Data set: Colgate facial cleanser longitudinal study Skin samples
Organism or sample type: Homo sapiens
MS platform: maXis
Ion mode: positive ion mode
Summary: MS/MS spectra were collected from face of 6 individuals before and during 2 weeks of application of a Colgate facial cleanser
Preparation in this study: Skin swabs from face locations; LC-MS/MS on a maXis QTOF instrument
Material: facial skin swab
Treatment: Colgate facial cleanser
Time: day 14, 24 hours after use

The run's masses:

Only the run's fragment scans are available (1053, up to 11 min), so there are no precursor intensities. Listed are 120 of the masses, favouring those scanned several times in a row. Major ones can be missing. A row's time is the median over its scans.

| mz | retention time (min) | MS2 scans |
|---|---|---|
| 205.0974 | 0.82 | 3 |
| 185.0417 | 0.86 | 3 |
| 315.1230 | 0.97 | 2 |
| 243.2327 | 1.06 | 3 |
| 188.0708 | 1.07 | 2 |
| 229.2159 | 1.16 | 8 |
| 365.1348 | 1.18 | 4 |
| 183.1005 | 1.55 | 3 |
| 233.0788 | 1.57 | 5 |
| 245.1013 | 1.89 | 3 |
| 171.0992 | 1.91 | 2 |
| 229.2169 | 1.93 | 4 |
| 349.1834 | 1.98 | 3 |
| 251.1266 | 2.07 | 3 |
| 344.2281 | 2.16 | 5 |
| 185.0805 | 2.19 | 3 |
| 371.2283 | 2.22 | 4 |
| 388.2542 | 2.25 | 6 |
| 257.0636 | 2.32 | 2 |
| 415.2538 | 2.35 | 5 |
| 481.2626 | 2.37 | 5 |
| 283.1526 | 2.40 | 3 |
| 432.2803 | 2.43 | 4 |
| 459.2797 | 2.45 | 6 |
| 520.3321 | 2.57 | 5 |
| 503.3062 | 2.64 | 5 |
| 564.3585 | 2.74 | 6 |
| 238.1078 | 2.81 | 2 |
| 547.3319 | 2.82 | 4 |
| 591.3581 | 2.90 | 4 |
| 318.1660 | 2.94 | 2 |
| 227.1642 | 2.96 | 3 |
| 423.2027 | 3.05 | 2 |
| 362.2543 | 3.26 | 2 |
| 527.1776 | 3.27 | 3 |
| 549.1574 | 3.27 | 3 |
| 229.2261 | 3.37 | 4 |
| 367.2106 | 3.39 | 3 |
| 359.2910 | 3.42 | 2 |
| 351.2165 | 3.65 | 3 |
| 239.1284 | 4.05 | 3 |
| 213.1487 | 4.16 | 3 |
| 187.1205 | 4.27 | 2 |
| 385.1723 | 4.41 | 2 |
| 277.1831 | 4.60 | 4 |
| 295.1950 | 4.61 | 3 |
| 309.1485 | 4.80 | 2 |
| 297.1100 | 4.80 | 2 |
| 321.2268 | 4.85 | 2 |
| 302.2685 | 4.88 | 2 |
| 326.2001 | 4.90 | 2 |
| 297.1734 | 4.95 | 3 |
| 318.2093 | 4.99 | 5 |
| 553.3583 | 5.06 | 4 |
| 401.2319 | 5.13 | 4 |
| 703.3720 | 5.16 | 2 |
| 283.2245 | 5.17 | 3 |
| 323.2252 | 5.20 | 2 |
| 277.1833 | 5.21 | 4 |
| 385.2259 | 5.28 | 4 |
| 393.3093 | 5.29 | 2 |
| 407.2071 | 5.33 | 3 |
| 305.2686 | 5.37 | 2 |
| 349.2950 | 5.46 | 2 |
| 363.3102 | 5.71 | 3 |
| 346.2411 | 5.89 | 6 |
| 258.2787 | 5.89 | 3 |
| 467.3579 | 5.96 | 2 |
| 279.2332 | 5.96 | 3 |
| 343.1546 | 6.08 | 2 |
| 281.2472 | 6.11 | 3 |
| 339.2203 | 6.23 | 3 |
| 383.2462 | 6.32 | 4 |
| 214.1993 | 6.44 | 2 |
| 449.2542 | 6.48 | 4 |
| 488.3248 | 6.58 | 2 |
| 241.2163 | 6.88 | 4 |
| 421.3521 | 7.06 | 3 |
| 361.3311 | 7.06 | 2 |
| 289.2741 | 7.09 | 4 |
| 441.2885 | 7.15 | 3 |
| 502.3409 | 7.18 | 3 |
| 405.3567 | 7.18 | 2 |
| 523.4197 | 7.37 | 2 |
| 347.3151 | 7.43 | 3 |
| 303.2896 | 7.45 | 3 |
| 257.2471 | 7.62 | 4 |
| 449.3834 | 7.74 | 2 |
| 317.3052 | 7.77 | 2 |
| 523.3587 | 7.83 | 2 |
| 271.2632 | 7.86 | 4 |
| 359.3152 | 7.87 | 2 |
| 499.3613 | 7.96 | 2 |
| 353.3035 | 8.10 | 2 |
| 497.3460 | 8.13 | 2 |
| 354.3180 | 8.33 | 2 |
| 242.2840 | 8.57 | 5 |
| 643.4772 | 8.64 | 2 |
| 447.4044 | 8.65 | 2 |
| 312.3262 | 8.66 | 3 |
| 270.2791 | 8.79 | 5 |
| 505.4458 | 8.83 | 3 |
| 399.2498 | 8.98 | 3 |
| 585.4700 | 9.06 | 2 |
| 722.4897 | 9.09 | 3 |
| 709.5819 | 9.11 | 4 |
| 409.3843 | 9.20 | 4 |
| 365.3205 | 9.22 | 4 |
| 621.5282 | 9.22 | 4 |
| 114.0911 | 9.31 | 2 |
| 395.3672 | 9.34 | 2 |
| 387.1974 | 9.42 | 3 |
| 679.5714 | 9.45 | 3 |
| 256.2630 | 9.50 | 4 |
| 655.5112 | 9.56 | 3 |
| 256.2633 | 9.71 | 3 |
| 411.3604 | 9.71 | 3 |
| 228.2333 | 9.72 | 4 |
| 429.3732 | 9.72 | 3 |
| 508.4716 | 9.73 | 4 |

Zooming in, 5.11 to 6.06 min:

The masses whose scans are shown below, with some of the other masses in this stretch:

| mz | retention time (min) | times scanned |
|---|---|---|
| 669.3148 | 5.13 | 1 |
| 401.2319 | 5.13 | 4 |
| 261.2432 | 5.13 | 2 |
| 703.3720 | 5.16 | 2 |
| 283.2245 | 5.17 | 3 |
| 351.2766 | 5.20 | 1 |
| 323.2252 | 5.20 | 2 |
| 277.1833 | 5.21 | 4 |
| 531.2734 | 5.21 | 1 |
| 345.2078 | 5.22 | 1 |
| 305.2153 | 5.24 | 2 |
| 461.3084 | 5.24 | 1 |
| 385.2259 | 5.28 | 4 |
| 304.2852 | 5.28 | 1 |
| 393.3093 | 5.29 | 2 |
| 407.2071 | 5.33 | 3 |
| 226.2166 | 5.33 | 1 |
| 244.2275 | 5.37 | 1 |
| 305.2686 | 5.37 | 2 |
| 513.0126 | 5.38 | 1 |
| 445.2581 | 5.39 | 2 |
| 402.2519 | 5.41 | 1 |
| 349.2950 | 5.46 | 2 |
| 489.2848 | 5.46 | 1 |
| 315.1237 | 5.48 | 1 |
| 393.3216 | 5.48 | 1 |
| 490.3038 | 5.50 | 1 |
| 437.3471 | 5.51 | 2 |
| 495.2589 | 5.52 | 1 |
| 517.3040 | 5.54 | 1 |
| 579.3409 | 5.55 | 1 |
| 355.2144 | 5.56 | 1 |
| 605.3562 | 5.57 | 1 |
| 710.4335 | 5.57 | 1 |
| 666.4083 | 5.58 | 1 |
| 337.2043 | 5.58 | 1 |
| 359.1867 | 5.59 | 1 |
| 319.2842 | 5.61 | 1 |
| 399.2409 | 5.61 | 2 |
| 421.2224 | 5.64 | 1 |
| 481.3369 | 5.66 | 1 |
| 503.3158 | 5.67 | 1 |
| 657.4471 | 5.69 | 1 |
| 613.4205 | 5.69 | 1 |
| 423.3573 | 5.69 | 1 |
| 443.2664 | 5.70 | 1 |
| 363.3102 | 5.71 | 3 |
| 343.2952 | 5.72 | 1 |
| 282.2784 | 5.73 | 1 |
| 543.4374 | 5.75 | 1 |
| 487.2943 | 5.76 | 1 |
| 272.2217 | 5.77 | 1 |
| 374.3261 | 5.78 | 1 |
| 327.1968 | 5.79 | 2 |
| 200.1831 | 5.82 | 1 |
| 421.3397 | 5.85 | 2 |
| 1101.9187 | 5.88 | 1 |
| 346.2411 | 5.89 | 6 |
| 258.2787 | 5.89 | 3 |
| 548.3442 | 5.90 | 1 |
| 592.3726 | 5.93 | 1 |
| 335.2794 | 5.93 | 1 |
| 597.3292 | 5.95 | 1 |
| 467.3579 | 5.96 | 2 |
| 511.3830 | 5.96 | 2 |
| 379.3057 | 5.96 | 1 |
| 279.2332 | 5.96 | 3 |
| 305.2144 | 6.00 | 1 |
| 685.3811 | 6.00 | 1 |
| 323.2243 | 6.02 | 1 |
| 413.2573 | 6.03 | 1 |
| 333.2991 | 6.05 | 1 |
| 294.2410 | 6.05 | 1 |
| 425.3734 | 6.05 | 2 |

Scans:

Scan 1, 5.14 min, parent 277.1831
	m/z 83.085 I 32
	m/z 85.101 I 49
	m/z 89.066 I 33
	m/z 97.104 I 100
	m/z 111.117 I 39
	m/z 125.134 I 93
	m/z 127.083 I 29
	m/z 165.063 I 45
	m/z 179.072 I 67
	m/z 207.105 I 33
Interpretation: Tentative composition C14H29O3S+. This scan alone may not settle the call. Some main peaks are unassigned, so the spectrum may be mixed.

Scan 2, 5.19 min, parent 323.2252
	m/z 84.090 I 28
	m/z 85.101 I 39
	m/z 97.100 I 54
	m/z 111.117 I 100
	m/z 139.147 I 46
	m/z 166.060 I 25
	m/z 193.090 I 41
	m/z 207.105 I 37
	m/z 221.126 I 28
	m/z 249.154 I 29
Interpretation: Low-mass fragments fit 139.147 C10H19+, 111.117 C8H15+, 97.100 C7H13+, 85.101 C6H13+. Candidate ion formulas, none certain: C16H35O4S+, score 0.15.

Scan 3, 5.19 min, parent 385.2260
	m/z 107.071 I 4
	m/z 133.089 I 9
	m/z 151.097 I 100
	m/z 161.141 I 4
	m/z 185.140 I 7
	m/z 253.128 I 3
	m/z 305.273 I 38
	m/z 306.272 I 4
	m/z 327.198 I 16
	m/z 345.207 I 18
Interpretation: [M+H]+ of C17H36O7S; a weak lead is 2-[2-(2-undecoxyethoxy)ethoxy]ethyl hydrogen sulfate, CCCCCCCCCCCOCCOCCOCCOS(=O)(=O)O or something close to it. This scan alone may not settle the call.
Annotated peaks: m/z 151.097 C6H15O4+ | m/z 107.071 C4H11O3+

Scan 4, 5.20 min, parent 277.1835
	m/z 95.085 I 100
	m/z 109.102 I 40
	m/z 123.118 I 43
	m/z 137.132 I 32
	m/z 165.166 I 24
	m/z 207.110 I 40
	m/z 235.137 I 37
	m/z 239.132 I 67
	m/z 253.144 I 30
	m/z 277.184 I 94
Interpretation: Tentative composition C14H29O3S+. This scan alone may not settle the call.

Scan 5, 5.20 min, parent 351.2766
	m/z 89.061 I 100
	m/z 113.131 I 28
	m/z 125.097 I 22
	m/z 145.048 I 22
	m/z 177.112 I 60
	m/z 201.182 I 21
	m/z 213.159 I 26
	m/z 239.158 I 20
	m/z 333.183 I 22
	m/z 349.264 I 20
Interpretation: Tentative composition C18H39O6+. This scan alone may not settle the call.
Annotated peaks: m/z 177.112 C8H17O4+ | m/z 125.097 C8H13O+ | m/z 89.061 C4H9O2+
Possible structures for C18H38O6 [M+H]+ (probability): 3,6,9,12,15-Pentaoxatricosan-1-ol, CCCCCCCCOCCOCCOCCOCCOCCO: 0.24 | other: 0.76

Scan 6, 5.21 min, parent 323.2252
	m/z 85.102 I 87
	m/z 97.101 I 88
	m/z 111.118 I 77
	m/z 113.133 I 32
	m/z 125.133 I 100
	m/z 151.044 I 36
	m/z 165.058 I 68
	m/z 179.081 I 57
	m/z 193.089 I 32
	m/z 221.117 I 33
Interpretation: Low-mass fragments fit 125.133 C9H17+, 113.133 C8H17+, 111.118 C8H15+, 97.101 C7H13+, 85.102 C6H13+. Candidate ion formulas, none certain: C16H35O4S+, score 0.08.

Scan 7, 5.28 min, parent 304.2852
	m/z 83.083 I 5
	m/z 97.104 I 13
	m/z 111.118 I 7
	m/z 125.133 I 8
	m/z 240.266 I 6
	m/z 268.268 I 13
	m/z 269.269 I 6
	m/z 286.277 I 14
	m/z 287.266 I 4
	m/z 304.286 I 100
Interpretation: Tentative composition C17H38NO3+.

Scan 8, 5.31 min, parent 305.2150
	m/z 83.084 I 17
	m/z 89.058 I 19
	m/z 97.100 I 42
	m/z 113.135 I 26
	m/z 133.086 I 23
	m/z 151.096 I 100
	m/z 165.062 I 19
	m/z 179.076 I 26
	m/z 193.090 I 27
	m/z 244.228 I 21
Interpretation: Tentative composition C16H33O3S+. This scan alone may not settle the call. Some main peaks are unassigned, so the spectrum may be mixed.

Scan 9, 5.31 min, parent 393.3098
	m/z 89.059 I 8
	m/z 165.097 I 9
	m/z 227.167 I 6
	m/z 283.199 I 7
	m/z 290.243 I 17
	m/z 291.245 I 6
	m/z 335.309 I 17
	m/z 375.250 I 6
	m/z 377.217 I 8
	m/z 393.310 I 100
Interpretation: Tentative composition C21H42N2NaO3+. This scan alone may not settle the call.

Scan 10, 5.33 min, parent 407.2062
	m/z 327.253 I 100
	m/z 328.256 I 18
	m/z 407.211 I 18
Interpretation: Appears at about the same time as scan 3, and together they fit one molecule, C17H36O7S, as [M+H]+ there and [M+Na]+ here. That would make the ion C17H36NaO7S+.

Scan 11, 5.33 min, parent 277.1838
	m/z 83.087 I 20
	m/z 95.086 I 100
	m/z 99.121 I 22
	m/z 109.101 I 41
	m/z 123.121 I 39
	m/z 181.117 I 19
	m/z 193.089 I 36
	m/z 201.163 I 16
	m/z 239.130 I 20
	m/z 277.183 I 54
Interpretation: Tentative composition C14H29O3S+. This scan alone may not settle the call.

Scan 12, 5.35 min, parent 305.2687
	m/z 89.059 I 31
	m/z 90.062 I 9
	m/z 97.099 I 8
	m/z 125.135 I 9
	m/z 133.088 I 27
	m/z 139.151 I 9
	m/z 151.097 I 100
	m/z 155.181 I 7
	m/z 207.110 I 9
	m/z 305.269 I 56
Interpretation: Likely formula C17H36O4 ([M+H]+, ion C17H37O4+). This scan alone may not settle the call.
Annotated peaks: m/z 305.269 C17H37O4+ (precursor) | m/z 151.097 C6H15O4+
Possible structures for C17H36O4 [M+H]+ (probability): 2-[2-(2-undecoxyethoxy)ethoxy]ethanol, CCCCCCCCCCCOCCOCCOCCO: 0.24 | 2-[2-[2-(3-methyldecoxy)ethoxy]ethoxy]ethanol, CCCCCCCC(C)CCOCCOCCOCCO: 0.05 | 2-[2-(2-undecan-5-yloxyethoxy)ethoxy]ethanol, CCCCCCC(CCCC)OCCOCCOCCO: 0.04 | 2-[2-[2-(2-methyldecoxy)ethoxy]ethoxy]ethanol, CCCCCCCCC(C)COCCOCCOCCO: 0.03 | other: 0.64

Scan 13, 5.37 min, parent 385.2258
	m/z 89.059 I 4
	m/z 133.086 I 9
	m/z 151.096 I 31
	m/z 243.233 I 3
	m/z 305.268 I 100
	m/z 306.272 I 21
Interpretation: [M+H]+ of C17H36O7S; a weak lead is 2-[2-(2-undecoxyethoxy)ethoxy]ethyl hydrogen sulfate, CCCCCCCCCCCOCCOCCOCCOS(=O)(=O)O or something close to it.
Annotated peaks: m/z 305.268 C17H37O4+ loss of SO3 | m/z 151.096 C6H15O4+ | m/z 133.086 C6H13O3+

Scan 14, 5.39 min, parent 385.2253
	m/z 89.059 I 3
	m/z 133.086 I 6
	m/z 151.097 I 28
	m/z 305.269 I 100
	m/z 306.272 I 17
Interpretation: [M+H]+ of C17H36O7S; a weak lead is 2-[2-(2-undecoxyethoxy)ethoxy]ethyl hydrogen sulfate, CCCCCCCCCCCOCCOCCOCCOS(=O)(=O)O or something close to it. Class: Organic sulfuric acids and derivatives.
Annotated peaks: m/z 305.269 C17H37O4+ loss of SO3 | m/z 151.097 C6H15O4+ | m/z 133.086 C6H13O3+

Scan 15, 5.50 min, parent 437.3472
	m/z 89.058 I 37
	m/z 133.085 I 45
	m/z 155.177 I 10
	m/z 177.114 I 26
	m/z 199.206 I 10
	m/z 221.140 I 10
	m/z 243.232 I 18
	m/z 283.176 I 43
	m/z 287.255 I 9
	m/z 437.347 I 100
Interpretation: Likely formula C23H48O7 ([M+H]+, ion C23H49O7+). This scan alone may not settle the call.
Annotated peaks: m/z 437.347 C23H49O7+ (precursor) | m/z 283.176 C12H27O7+ | m/z 243.232 C15H31O2+ | m/z 199.206 C13H27O+ | m/z 133.085 C6H13O3+
Possible structures for C23H48O7 [M+H]+ (probability): CCCCCCCCCCCOCCOCCOCCOCCOCCOCCO: 0.27 | CCCCCCCCCCCCOCC(O)COCCOCCOCCOCCO: 0.05 | CCCCCCC(CCCC)OCCOCCOCCOCCOCCOCCO: 0.03 | CCCCCCOCCOCCOCCOCCOCCOCCOCCCCC: 0.03 | other: 0.62

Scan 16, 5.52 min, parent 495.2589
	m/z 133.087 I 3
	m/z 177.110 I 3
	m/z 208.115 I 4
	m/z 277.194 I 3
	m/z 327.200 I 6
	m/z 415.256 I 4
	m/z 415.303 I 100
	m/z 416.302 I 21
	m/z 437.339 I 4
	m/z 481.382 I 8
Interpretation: Likely formula C21H44O9S ([M+Na]+, ion C21H44NaO9S+). Class: Organic sulfuric acids and derivatives. This ion alone may not settle the call.
Annotated peaks: m/z 415.303 C21H44NaO6+ loss of SO3

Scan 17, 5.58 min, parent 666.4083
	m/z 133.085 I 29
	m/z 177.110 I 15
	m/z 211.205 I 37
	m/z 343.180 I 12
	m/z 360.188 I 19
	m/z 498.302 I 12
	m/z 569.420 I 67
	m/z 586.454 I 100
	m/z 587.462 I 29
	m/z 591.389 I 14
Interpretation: Tentative composition C29H64NO13S+. This scan alone may not settle the call.

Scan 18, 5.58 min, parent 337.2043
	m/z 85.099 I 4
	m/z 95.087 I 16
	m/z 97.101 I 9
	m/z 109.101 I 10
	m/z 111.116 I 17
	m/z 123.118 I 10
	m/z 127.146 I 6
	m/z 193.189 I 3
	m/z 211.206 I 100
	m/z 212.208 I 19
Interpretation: Tentative composition C16H33O5S+. This ion alone may not settle the call.
Annotated peaks: m/z 211.206 C14H27O+ | m/z 123.118 C9H15+ | m/z 111.116 C8H15+ | m/z 109.101 C8H13+ | m/z 97.101 C7H13+

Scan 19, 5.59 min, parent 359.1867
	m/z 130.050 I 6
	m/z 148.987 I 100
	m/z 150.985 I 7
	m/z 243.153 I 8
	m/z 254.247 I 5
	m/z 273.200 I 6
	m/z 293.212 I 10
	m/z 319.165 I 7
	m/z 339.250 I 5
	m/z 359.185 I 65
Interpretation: Likely formula C16H32O5S ([M+Na]+, ion C16H32NaO5S+). This scan alone may not settle the call.
Annotated peaks: m/z 359.185 C16H32NaO5S+ (precursor) | m/z 148.987 C2H6NaO4S+

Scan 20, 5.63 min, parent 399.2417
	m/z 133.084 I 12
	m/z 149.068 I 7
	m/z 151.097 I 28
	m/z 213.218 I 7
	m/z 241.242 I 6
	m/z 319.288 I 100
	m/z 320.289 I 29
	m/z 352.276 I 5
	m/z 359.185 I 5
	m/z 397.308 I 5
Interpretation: Tentative composition C18H39O7S+. This scan alone may not settle the call. Some main peaks are unassigned, so the spectrum may be mixed.

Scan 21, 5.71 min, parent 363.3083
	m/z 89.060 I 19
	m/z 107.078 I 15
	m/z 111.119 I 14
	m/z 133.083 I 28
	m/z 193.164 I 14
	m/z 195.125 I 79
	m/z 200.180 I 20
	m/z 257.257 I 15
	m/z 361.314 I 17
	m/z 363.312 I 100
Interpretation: Ion formula C20H43O5+; adduct and structure open. This scan alone may not settle the call. Some main peaks are unassigned, so the spectrum may be mixed.

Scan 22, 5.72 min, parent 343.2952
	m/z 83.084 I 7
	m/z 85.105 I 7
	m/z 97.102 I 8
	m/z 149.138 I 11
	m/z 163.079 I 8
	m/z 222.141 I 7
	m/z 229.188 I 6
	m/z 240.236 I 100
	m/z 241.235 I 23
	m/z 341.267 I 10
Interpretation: Ion formula C19H39N2O3+; adduct and structure open. Some main peaks are unassigned, so the spectrum may be mixed.

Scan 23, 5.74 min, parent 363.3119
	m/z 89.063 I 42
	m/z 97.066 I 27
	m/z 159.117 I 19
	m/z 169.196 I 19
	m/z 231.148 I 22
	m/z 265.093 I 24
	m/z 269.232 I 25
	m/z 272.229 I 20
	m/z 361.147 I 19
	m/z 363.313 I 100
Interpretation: Tentative composition C20H43O5+. This scan alone may not settle the call. Some main peaks are unassigned, so the spectrum may be mixed.

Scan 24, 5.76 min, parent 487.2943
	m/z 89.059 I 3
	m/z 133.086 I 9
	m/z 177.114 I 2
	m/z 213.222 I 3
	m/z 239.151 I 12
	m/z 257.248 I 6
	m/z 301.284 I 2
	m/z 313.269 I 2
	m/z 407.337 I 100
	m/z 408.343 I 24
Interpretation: Likely C12-alkyl-5-ethoxy-sulfate, CCCCCCCCCCCCOCCOCCOCCOCCOCCOS(=O)(=O)O or a close isomer (C22H46O9S, [M+H]+).
Annotated peaks: m/z 407.337 C22H47O6+ loss of SO3 | m/z 257.248 C16H33O2+ | m/z 133.086 C6H13O3+

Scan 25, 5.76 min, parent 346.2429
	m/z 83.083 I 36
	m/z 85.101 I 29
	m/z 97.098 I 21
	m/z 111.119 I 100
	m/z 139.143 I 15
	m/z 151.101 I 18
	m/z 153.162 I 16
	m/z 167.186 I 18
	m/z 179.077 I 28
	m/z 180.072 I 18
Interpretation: Tentative composition C18H36NO3S+. This scan alone may not settle the call. Some main peaks are unassigned, so the spectrum may be mixed.

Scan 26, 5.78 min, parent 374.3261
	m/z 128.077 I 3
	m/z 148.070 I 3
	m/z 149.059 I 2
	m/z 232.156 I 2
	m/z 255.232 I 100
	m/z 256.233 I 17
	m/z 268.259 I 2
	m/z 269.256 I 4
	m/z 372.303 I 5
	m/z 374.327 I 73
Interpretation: Tentative composition C21H44NO4+. This scan alone may not settle the call.
Annotated peaks: m/z 374.327 C21H44NO4+ (precursor) | m/z 255.232 C16H31O2+

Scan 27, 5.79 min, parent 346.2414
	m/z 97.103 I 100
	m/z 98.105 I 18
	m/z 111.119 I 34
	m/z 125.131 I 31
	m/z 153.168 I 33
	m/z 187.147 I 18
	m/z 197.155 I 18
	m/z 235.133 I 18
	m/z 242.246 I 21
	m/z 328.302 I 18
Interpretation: Tentative composition C18H36NO3S+. This scan alone may not settle the call. Some main peaks are unassigned, so the spectrum may be mixed.

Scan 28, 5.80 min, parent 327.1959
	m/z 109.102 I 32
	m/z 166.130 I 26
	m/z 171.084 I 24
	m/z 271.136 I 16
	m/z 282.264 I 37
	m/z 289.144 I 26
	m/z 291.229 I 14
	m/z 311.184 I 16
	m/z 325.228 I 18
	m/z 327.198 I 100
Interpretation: Tentative composition C18H31O3S+. This scan alone may not settle the call.

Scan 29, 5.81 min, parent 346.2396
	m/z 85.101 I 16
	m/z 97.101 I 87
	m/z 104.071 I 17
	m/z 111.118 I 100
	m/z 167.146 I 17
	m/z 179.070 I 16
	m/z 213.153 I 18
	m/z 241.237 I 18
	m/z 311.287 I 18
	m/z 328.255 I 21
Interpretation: Tentative composition C18H36NO3S+. This scan alone may not settle the call.
Annotated peaks: m/z 111.118 C8H15+ | m/z 104.071 C4H10NO2+ | m/z 97.101 C7H13+ | m/z 85.101 C6H13+

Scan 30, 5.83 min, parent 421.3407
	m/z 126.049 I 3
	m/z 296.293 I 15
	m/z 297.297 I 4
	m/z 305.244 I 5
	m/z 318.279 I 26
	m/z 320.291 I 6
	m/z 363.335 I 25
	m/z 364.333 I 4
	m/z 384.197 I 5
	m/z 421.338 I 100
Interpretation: Likely formula C23H46N2O3 ([M+Na]+, ion C23H46N2NaO3+). This ion alone may not settle the call.
Annotated peaks: m/z 421.338 C23H46N2NaO3+ (precursor) | m/z 320.291 C19H39NNaO+ | m/z 318.279 C21H36NO+ | m/z 305.244 C18H34NaO2+ | m/z 296.293 C19H38NO+

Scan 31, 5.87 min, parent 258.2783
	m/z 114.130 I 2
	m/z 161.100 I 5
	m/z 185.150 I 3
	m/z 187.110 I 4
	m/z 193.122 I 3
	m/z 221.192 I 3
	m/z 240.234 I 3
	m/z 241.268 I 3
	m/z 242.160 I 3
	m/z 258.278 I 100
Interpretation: Ion formula C16H36NO+; adduct and structure open. This scan alone may not settle the call.

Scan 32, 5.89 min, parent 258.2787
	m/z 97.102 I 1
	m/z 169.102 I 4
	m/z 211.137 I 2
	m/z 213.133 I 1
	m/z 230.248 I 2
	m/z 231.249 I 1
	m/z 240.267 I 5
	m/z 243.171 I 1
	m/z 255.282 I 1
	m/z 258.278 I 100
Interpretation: Likely 1-aminohexadecan-2-ol, CCCCCCCCCCCCCCC(O)CN or a close isomer (C16H35NO, [M+H]+).

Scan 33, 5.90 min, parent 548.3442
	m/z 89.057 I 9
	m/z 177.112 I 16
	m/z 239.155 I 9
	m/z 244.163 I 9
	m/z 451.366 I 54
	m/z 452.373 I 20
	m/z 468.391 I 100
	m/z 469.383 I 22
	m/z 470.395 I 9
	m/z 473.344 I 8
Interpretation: Tentative composition C24H54NO10S+.

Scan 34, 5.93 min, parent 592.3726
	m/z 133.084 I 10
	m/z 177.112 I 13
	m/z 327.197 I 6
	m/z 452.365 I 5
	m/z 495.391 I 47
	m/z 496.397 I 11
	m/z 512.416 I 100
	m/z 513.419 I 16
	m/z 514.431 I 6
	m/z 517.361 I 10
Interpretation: Tentative composition C26H58NO11S+.

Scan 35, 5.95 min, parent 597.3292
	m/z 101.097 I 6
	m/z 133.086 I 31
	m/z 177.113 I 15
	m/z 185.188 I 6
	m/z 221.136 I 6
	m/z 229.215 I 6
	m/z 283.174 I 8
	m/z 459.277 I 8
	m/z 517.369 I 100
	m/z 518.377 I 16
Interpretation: Likely formula C26H54O11S ([M+Na]+, ion C26H54NaO11S+). This ion alone may not settle the call.
Annotated peaks: m/z 517.369 C26H54NaO8+ loss of SO3 | m/z 229.215 C14H29O2+ | m/z 221.136 C14H21S+ | m/z 133.086 C6H13O3+ | m/z 101.097 C6H13O+

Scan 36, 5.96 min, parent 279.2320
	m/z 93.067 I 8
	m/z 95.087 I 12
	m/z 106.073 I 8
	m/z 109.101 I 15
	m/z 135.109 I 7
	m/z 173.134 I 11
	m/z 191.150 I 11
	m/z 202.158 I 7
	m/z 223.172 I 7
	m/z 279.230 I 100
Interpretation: Tentative composition C18H31O2+.

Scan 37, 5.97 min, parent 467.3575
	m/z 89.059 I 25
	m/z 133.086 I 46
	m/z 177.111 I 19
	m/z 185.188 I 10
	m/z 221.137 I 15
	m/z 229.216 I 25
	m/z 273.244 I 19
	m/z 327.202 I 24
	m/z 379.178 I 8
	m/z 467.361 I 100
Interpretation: Likely formula C24H50O8 ([M+H]+, ion C24H51O8+).
Annotated peaks: m/z 467.361 C24H51O8+ (precursor) | m/z 327.202 C14H31O8+ | m/z 229.216 C14H29O2+ | m/z 221.137 C10H21O5+ | m/z 177.111 C8H17O4+ | m/z 133.086 C6H13O3+ | m/z 89.059 C4H9O2+

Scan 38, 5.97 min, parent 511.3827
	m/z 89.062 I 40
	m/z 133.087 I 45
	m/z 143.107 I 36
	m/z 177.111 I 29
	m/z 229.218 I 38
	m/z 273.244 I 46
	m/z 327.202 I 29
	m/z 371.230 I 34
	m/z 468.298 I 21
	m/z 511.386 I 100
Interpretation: Likely formula C26H54O9 ([M+H]+, ion C26H55O9+).

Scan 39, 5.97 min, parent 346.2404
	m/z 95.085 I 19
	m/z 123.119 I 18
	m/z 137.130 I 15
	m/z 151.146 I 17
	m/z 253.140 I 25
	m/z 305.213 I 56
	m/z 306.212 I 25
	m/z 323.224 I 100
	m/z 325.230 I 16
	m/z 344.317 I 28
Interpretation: Tentative composition C18H36NO3S+. This scan alone may not settle the call. Some main peaks are unassigned, so the spectrum may be mixed.

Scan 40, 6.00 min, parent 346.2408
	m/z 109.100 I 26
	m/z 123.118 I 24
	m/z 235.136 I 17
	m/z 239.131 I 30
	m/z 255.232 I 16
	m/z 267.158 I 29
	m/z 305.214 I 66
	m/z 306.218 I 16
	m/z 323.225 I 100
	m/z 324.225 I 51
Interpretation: Tentative composition C18H36NO3S+. This scan alone may not settle the call. Some main peaks are unassigned, so the spectrum may be mixed.

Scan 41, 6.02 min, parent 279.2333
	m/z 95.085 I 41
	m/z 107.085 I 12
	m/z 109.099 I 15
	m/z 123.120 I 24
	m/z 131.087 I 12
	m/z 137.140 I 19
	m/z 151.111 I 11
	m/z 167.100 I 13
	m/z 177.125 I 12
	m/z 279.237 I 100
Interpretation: Low-mass fragments fit 95.085 C7H11+.

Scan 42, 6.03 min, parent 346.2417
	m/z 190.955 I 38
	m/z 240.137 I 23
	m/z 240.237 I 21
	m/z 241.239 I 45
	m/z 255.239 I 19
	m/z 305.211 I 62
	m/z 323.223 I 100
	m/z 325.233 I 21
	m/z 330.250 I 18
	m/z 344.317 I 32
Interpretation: Tentative composition C18H36NO3S+. This scan alone may not settle the call. Some main peaks are unassigned, so the spectrum may be mixed.

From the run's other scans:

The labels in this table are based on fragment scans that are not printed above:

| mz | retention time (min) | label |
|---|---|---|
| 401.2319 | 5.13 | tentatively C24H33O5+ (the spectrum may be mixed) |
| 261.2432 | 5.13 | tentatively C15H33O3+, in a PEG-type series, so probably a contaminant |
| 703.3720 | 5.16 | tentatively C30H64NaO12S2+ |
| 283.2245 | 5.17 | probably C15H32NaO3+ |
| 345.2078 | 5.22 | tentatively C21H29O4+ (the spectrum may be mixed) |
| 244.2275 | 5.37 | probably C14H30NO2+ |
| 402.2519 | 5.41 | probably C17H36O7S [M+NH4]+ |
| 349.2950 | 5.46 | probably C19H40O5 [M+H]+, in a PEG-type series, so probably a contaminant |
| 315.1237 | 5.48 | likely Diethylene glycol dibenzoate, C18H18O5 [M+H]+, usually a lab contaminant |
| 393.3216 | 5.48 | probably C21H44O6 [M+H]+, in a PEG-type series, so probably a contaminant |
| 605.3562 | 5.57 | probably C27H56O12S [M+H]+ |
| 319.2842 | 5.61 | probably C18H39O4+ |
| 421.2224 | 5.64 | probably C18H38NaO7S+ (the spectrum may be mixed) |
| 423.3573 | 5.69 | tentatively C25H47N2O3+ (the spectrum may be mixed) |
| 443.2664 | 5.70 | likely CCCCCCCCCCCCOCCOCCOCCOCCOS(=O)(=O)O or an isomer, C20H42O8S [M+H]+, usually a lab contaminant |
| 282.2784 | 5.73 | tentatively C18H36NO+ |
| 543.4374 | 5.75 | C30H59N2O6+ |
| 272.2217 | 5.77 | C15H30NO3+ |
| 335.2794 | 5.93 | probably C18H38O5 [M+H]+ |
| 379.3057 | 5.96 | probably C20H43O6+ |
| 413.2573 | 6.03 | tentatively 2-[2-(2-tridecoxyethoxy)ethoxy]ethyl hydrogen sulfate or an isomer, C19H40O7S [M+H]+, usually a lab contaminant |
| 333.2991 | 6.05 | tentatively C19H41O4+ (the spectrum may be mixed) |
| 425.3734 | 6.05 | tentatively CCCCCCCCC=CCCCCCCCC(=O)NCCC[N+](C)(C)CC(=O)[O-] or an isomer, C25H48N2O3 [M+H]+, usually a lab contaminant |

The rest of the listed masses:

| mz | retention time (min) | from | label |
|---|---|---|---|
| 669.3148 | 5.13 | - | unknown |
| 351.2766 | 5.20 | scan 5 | tentatively C18H39O6+ |
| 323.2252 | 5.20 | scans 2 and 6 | unknown |
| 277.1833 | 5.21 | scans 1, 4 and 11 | tentatively C14H29O3S+ (the spectrum may be mixed) |
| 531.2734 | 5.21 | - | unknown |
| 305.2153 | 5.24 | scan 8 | tentatively C16H33O3S+ (the spectrum may be mixed) |
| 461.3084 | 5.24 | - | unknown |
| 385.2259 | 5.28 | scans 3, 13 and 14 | tentatively 2-[2-(2-undecoxyethoxy)ethoxy]ethyl hydrogen sulfate or an isomer, C17H36O7S [M+H]+, usually a lab contaminant |
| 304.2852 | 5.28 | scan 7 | tentatively C17H38NO3+ |
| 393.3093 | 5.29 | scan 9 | tentatively C21H42N2NaO3+ |
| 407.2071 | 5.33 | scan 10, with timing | probably [M+Na]+ of the molecule that gives 385.2259 (C17H36O7S), usually a lab contaminant |
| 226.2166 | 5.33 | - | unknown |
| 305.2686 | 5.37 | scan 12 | probably C17H36O4 [M+H]+, in a PEG-type series, so probably a contaminant |
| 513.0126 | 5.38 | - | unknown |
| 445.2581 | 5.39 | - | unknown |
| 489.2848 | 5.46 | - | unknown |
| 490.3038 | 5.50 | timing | probably [M+NH4]+ of the molecule that gives 495.2589 (C21H44O9S) |
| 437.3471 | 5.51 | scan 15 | probably C23H48O7 [M+H]+, in a PEG-type series, so probably a contaminant |
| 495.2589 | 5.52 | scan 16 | probably C21H44O9S [M+Na]+ |
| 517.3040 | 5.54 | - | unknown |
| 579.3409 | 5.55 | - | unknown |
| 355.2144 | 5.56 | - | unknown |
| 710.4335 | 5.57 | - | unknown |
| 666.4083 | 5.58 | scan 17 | tentatively C29H64NO13S+ |
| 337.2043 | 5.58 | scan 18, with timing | probably [M+H]+ of the molecule that gives 359.1867 (C16H32O5S) |
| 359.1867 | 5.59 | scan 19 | probably C16H32O5S [M+Na]+ |
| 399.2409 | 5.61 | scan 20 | tentatively C18H39O7S+ (the spectrum may be mixed) |
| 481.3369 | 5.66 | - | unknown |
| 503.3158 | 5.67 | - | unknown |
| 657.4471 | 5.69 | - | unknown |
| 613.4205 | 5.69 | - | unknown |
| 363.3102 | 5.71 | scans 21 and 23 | probably C20H43O5+ (the spectrum may be mixed) |
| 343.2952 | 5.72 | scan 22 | probably C19H39N2O3+ (the spectrum may be mixed) |
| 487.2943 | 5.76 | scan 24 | likely C12-alkyl-5-ethoxy-sulfate or an isomer, C22H46O9S [M+H]+, usually a lab contaminant |
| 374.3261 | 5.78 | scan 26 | tentatively C21H44NO4+ |
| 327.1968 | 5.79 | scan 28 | tentatively C18H31O3S+ |
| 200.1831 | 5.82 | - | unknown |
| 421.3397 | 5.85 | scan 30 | probably C23H46N2O3 [M+Na]+ |
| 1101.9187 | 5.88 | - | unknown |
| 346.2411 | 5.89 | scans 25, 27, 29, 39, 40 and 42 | tentatively C18H36NO3S+ (the spectrum may be mixed) |
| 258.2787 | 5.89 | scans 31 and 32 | likely 1-aminohexadecan-2-ol or an isomer, C16H35NO [M+H]+ |
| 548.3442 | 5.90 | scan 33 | tentatively C24H54NO10S+ |
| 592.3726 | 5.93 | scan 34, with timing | probably [M+NH4]+ of the molecule that gives 597.3292 (C26H54O11S) |
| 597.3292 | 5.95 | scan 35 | probably C26H54O11S [M+Na]+ |
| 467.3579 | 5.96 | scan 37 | probably C24H50O8 [M+H]+ |
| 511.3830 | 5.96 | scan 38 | probably C26H54O9 [M+H]+ |
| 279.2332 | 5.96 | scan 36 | tentatively C18H31O2+ |
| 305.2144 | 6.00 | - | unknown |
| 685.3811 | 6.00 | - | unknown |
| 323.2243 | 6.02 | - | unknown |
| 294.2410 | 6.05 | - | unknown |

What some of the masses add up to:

- At 5.28 min, 2 masses probably come from one molecule, tentatively 2-[2-(2-undecoxyethoxy)ethoxy]ethyl hydrogen sulfate or an isomer (C17H36O7S), usually a lab contaminant: 385.2259 [M+H]+ and 407.2071 [M+Na]+.
- At 5.52 min, 2 masses probably come from one molecule, C21H44O9S: 495.2589 [M+Na]+ and 490.3038 [M+NH4]+.
- At 5.59 min, 2 masses probably come from one molecule, C16H32O5S: 359.1867 [M+Na]+ and 337.2043 [M+H]+.
- At 5.95 min, 2 masses probably come from one molecule, C26H54O11S: 597.3292 [M+Na]+ and 592.3726 [M+NH4]+.